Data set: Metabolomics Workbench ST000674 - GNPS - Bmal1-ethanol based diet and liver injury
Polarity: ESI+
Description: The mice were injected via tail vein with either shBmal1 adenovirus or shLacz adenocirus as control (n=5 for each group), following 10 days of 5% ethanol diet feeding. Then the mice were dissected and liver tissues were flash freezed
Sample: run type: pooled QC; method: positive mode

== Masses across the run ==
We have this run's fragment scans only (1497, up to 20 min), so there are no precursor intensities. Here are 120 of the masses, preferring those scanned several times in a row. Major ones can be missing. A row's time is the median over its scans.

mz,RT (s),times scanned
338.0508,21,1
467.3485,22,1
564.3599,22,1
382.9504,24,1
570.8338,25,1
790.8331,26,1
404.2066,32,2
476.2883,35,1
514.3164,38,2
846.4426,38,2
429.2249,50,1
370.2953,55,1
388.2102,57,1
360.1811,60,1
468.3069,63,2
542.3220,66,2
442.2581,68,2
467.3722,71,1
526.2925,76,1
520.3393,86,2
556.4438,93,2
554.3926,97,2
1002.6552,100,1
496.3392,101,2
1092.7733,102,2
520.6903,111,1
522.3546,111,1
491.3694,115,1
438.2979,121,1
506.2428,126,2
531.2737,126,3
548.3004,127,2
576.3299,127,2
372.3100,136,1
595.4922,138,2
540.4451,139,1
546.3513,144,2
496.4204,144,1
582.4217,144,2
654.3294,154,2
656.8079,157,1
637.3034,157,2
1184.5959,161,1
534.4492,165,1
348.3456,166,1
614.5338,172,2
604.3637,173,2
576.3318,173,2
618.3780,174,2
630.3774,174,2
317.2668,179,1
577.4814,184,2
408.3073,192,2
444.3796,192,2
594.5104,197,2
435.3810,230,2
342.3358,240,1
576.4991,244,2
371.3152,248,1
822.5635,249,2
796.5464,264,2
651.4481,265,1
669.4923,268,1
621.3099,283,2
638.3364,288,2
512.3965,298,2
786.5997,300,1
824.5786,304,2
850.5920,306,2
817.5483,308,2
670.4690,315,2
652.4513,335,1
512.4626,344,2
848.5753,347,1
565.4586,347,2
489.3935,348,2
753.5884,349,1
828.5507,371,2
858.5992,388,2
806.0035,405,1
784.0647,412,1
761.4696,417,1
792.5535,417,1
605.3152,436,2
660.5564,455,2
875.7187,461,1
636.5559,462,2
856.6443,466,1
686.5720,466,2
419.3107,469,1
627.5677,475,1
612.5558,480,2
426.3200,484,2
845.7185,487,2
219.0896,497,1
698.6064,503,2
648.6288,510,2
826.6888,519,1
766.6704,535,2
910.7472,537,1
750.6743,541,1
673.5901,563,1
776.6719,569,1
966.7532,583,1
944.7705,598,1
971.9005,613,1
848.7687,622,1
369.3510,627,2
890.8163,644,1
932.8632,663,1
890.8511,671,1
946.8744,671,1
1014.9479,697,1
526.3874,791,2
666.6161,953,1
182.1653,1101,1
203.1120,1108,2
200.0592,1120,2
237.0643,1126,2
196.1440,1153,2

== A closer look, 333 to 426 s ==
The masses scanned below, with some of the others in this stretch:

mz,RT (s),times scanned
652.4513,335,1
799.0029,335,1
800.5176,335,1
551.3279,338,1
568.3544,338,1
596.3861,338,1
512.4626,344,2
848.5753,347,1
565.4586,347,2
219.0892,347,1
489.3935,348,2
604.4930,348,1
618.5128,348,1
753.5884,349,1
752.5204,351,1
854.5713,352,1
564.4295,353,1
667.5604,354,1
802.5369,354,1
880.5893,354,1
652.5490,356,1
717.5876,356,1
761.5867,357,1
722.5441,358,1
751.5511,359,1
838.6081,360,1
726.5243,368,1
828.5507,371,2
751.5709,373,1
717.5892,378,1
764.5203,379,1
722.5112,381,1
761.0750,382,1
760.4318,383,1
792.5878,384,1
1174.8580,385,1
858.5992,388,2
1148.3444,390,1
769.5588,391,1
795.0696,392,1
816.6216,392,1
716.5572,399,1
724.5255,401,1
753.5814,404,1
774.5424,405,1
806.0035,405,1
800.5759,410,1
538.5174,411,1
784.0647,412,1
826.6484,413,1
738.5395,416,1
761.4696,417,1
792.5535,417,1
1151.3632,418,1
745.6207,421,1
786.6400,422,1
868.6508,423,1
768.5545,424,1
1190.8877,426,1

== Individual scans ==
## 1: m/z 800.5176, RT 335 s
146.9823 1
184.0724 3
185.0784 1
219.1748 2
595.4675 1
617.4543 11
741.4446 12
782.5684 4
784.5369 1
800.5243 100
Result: A weak lead: PC 36:6, C44H76NO8P, [M+Na]+.
Annotated peaks:
- 800.5243 C44H76NNaO8P+ precursor
- 741.4446 C41H67NaO8P+ (loss of C3H9N)
- 219.1748 C15H23O+
- 146.9823 C2H5NaO4P+

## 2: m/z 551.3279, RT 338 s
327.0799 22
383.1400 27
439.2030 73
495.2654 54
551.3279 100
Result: Tentatively bis(2,4-ditert-butylphenyl) phenyl phosphate, CC(C)(C)c1ccc(OP(=O)(Oc2ccccc2)Oc2ccc(C(C)(C)C)cc2C(C)(C)C)c(C(C)(C)C)c1 (C34H47O4P, [M+H]+).
Annotated peaks:
- 551.3279 C34H48O4P+ precursor
- 495.2654 C30H40O4P+ (loss of C4H8)
- 439.2030 C26H32O4P+
- 383.1400 C22H24O4P+
Possible structures for C34H47O4P [M+H]+ (probability):
- bis(2,4-ditert-butylphenyl) phenyl phosphate, CC(C)(C)c1ccc(OP(=O)(Oc2ccccc2)Oc2ccc(C(C)(C)C)cc2C(C)(C)C)c(C(C)(C)C)c1, p=0.55
- something else, p=0.45

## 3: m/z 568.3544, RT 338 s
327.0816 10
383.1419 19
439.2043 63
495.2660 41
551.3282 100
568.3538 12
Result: Elutes with scan 2, and together they fit one molecule, C34H47O4P, as [M+H]+ there and [M+NH4]+ here. That would make the ion C34H51NO4P+.
Annotated peaks:
- 568.3538 C34H51NO4P+ precursor
- 551.3282 C34H48O4P+ (loss of NH3)
- 495.2660 C30H40O4P+ (loss of C4H11N)
- 439.2043 C26H32O4P+
- 383.1419 C22H24O4P+
Possible structures for C34H47O4P [M+NH4]+ (probability):
- bis(2,4-ditert-butylphenyl) phenyl phosphate, CC(C)(C)c1ccc(OP(=O)(Oc2ccccc2)Oc2ccc(C(C)(C)C)cc2C(C)(C)C)c(C(C)(C)C)c1, p=0.22
- CC(C)(C)c1ccc(OP(=O)(Oc2ccc(C(C)(C)C)cc2)Oc2ccc(C(C)(C)C)cc2C(C)(C)C)cc1 (in silico), p=0.12
- something else, p=0.66

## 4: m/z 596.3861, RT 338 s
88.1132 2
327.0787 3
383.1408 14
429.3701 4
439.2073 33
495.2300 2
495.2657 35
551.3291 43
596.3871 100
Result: Precursor loses C2H7N to 551.3291. Ranked ion formulas (unconfirmed): C29H55N3NaO8+ 0.08. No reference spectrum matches.

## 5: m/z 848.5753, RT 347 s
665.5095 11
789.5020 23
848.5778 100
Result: A weak lead: PC 38:4;O, C46H84NO9P, [M+Na]+. This scan alone may not settle the call.
Annotated peaks:
- 848.5778 C46H84NNaO9P+ precursor
- 789.5020 C43H75NaO9P+ (loss of C3H9N)

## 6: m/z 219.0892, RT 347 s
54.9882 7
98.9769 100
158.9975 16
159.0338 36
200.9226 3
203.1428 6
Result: Likely metal adduct ion.

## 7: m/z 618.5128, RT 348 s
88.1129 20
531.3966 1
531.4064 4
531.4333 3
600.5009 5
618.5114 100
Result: Low-mass fragments fit 88.1129 C5H14N+. Ranked ion formulas (unconfirmed): C35H72NO5S+ 0.14. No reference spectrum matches.

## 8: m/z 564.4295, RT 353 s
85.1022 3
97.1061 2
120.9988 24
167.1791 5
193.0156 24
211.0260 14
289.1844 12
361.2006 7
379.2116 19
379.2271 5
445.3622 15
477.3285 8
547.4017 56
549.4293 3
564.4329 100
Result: The ion is C30H62NO6S+.
Annotated peaks:
- 564.4329 C30H62NO6S+ precursor
- 547.4017 C30H59O6S+ (loss of NH3)
- 289.1844 C15H29O3S+
- 167.1791 C12H23+
- 85.1022 C6H13+

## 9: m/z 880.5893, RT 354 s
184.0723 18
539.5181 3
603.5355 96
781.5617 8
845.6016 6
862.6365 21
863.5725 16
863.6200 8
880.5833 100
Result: PI 36:2, C45H83O13P, [M+NH4]+; phosphatidylinositol by its class-specific fragments.
Annotated peaks:
- 880.5833 C45H87NO13P+ precursor
- 781.5617 C41H82O11P+ (loss of C4H5NO2)
- 603.5355 C39H71O4+

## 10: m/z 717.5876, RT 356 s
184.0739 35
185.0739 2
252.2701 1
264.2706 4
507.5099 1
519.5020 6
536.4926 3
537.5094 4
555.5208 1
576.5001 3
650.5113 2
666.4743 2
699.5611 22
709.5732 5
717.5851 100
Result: [M+H]+ of SM 35:1;O2, C40H81N2O6P (rule-based lipid annotation). Sum composition; the individual chains are not resolved.
Annotated peaks:
- 717.5851 C40H82N2O6P+ precursor
- 184.0739 C5H15NO4P+

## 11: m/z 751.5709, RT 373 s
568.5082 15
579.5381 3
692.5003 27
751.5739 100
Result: Lipid SM 36:2;O2 (C41H81N2O6P, [M+Na]+); chains and positions are not fixed.
Annotated peaks:
- 751.5739 C41H81N2NaO6P+ precursor
- 692.5003 C38H72NNaO6P+ (loss of C3H9N)

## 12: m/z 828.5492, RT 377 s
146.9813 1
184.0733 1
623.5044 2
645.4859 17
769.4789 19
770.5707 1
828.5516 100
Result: Likely formula C46H80NO8P ([M+Na]+, ion C46H80NNaO8P+). Class: Glycerophospholipids.
Annotated peaks:
- 828.5516 C46H80NNaO8P+ precursor
- 769.4789 C43H71NaO8P+ (loss of C3H9N)

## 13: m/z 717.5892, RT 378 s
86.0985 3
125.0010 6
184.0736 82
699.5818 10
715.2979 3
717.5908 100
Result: Lipid: SM 35:1;O2 (C40H81N2O6P, [M+H]+). Sum composition; the individual chains are not resolved.
Annotated peaks:
- 717.5908 C40H82N2O6P+ precursor
- 699.5818 C40H80N2O5P+ (loss of H2O)
- 184.0736 C5H15NO4P+

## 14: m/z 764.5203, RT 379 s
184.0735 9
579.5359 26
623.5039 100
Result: The ion is C43H75NO8P+. Class: Glycerophospholipids.
Annotated peaks:
- 623.5039 C41H67O4+
- 579.5359 C37H71O4+
- 184.0735 C5H15NO4P+

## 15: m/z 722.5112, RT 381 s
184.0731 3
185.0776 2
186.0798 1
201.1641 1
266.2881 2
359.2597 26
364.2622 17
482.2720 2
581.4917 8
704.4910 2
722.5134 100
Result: The ion is C41H73NO7P+.
Annotated peaks:
- 722.5134 C41H73NO7P+ precursor
- 359.2597 C23H35O3+
- 201.1641 C15H21+
- 184.0731 C5H15NO4P+

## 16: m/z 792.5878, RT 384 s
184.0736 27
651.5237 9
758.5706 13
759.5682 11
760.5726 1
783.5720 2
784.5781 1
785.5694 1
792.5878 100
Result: Level 3: PC O-38:6 | C46H82NO7P | [M+H]+. Sum composition; the individual chains are not resolved.
Annotated peaks:
- 792.5878 C46H83NO7P+ precursor
- 651.5237 C42H69NO4+•
- 184.0736 C5H15NO4P+

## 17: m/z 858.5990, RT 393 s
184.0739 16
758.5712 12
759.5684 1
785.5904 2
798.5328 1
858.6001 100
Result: phosphatidylcholine; PC 42:8; C50H84NO8P; [M+H]+.
Annotated peaks:
- 858.6001 C50H85NO8P+ precursor
- 759.5684 C46H80O6P+ (loss of C4H5NO2)
- 184.0739 C5H15NO4P+

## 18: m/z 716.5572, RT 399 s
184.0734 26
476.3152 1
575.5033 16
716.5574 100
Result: Lipid: PC O-32:2 (C40H78NO7P, [M+H]+). Sum composition; the individual chains are not resolved.
Annotated peaks:
- 716.5574 C40H79NO7P+ precursor
- 575.5033 C37H67O4+
- 184.0734 C5H15NO4P+

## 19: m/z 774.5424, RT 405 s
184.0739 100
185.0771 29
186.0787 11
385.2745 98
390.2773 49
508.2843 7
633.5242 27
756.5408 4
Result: The ion is C45H77NO7P+. Class: Glycerophospholipids.
Annotated peaks:
- 633.5242 C43H69O3+
- 508.2843 C27H43NO6P+
- 390.2773 C20H41NO4P+
- 385.2745 C25H37O3+
- 184.0739 C5H15NO4P+

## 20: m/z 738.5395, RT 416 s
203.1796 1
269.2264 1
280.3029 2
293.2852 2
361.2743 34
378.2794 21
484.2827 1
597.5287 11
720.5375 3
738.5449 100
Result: Likely formula C42H76NO7P ([M+H]+, ion C42H77NO7P+). Class: Glycerophospholipids.
Annotated peaks:
- 738.5449 C42H77NO7P+ precursor
- 378.2794 C26H36NO+
- 361.2743 C23H37O3+
- 293.2852 C20H37O+

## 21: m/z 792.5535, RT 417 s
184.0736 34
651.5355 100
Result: The ion is C45H79NO8P+. Class: Glycerophospholipids.
Annotated peaks:
- 651.5355 C43H71O4+
- 184.0736 C5H15NO4P+

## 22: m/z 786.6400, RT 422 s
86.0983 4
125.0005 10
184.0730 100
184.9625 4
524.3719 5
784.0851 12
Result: Level 4: C45H89NO7P+.
Annotated peaks:
- 524.3719 C26H55NO7P+
- 184.0730 C5H15NO4P+
- 125.0005 C2H6O4P+

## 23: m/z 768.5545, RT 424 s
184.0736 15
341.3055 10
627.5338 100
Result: The ion is C43H79NO8P+. Class: Glycerophospholipids.
Annotated peaks:
- 627.5338 C41H71O4+
- 341.3055 C21H41O3+
- 184.0736 C5H15NO4P+

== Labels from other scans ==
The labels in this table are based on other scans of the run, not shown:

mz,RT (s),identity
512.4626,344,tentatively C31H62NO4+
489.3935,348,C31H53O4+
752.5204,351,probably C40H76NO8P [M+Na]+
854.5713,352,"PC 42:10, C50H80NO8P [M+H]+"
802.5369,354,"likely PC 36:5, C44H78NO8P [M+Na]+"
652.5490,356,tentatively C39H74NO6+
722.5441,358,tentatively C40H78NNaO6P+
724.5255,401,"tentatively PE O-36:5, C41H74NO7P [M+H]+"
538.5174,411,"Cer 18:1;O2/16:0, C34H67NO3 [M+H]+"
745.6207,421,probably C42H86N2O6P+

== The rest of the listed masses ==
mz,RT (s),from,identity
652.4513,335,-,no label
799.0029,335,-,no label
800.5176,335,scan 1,"tentatively PC 36:6, C44H76NO8P [M+Na]+"
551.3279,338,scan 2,"tentatively bis(2,4-ditert-butylphenyl) phenyl phosphate, C34H47O4P [M+H]+, usually a lab contaminant"
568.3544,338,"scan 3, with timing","probably [M+NH4]+ of the molecule that gives 551.3279 (tentatively bis(2,4-ditert-butylphenyl) phenyl phosphate), usually a lab contaminant"
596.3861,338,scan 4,no label
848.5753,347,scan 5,"tentatively PC 38:4;O, C46H84NO9P [M+Na]+"
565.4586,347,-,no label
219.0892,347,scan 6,probably a metal adduct ion
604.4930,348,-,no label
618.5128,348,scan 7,no label
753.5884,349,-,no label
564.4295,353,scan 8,C30H62NO6S+
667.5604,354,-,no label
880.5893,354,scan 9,"PI 36:2, C45H83O13P [M+NH4]+"
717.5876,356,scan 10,"SM 35:1;O2, C40H81N2O6P [M+H]+"
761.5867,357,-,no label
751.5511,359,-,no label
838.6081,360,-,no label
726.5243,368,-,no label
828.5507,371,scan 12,probably C46H80NO8P [M+Na]+
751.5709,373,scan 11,"SM 36:2;O2, C41H81N2O6P [M+Na]+"
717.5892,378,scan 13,"SM 35:1;O2, C40H81N2O6P [M+H]+"
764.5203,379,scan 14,C43H75NO8P+
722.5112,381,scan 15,C41H73NO7P+
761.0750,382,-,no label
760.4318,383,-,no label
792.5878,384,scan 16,"PC O-38:6, C46H82NO7P [M+H]+"
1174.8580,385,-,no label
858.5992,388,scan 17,"PC 42:8, C50H84NO8P [M+H]+"
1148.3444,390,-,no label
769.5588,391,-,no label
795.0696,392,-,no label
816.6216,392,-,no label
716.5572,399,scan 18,"PC O-32:2, C40H78NO7P [M+H]+"
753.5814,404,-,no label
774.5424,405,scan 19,C45H77NO7P+
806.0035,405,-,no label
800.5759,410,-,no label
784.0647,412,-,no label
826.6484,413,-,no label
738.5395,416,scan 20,probably C42H76NO7P [M+H]+
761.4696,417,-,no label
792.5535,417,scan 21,C45H79NO8P+
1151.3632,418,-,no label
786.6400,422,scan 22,C45H89NO7P+
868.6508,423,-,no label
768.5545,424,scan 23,C43H79NO8P+
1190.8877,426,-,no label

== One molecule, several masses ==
- At 338 s, 2 masses probably come from one molecule, tentatively bis(2,4-ditert-butylphenyl) phenyl phosphate (C34H47O4P), usually a lab contaminant: 551.3279 [M+H]+ and 568.3544 [M+NH4]+.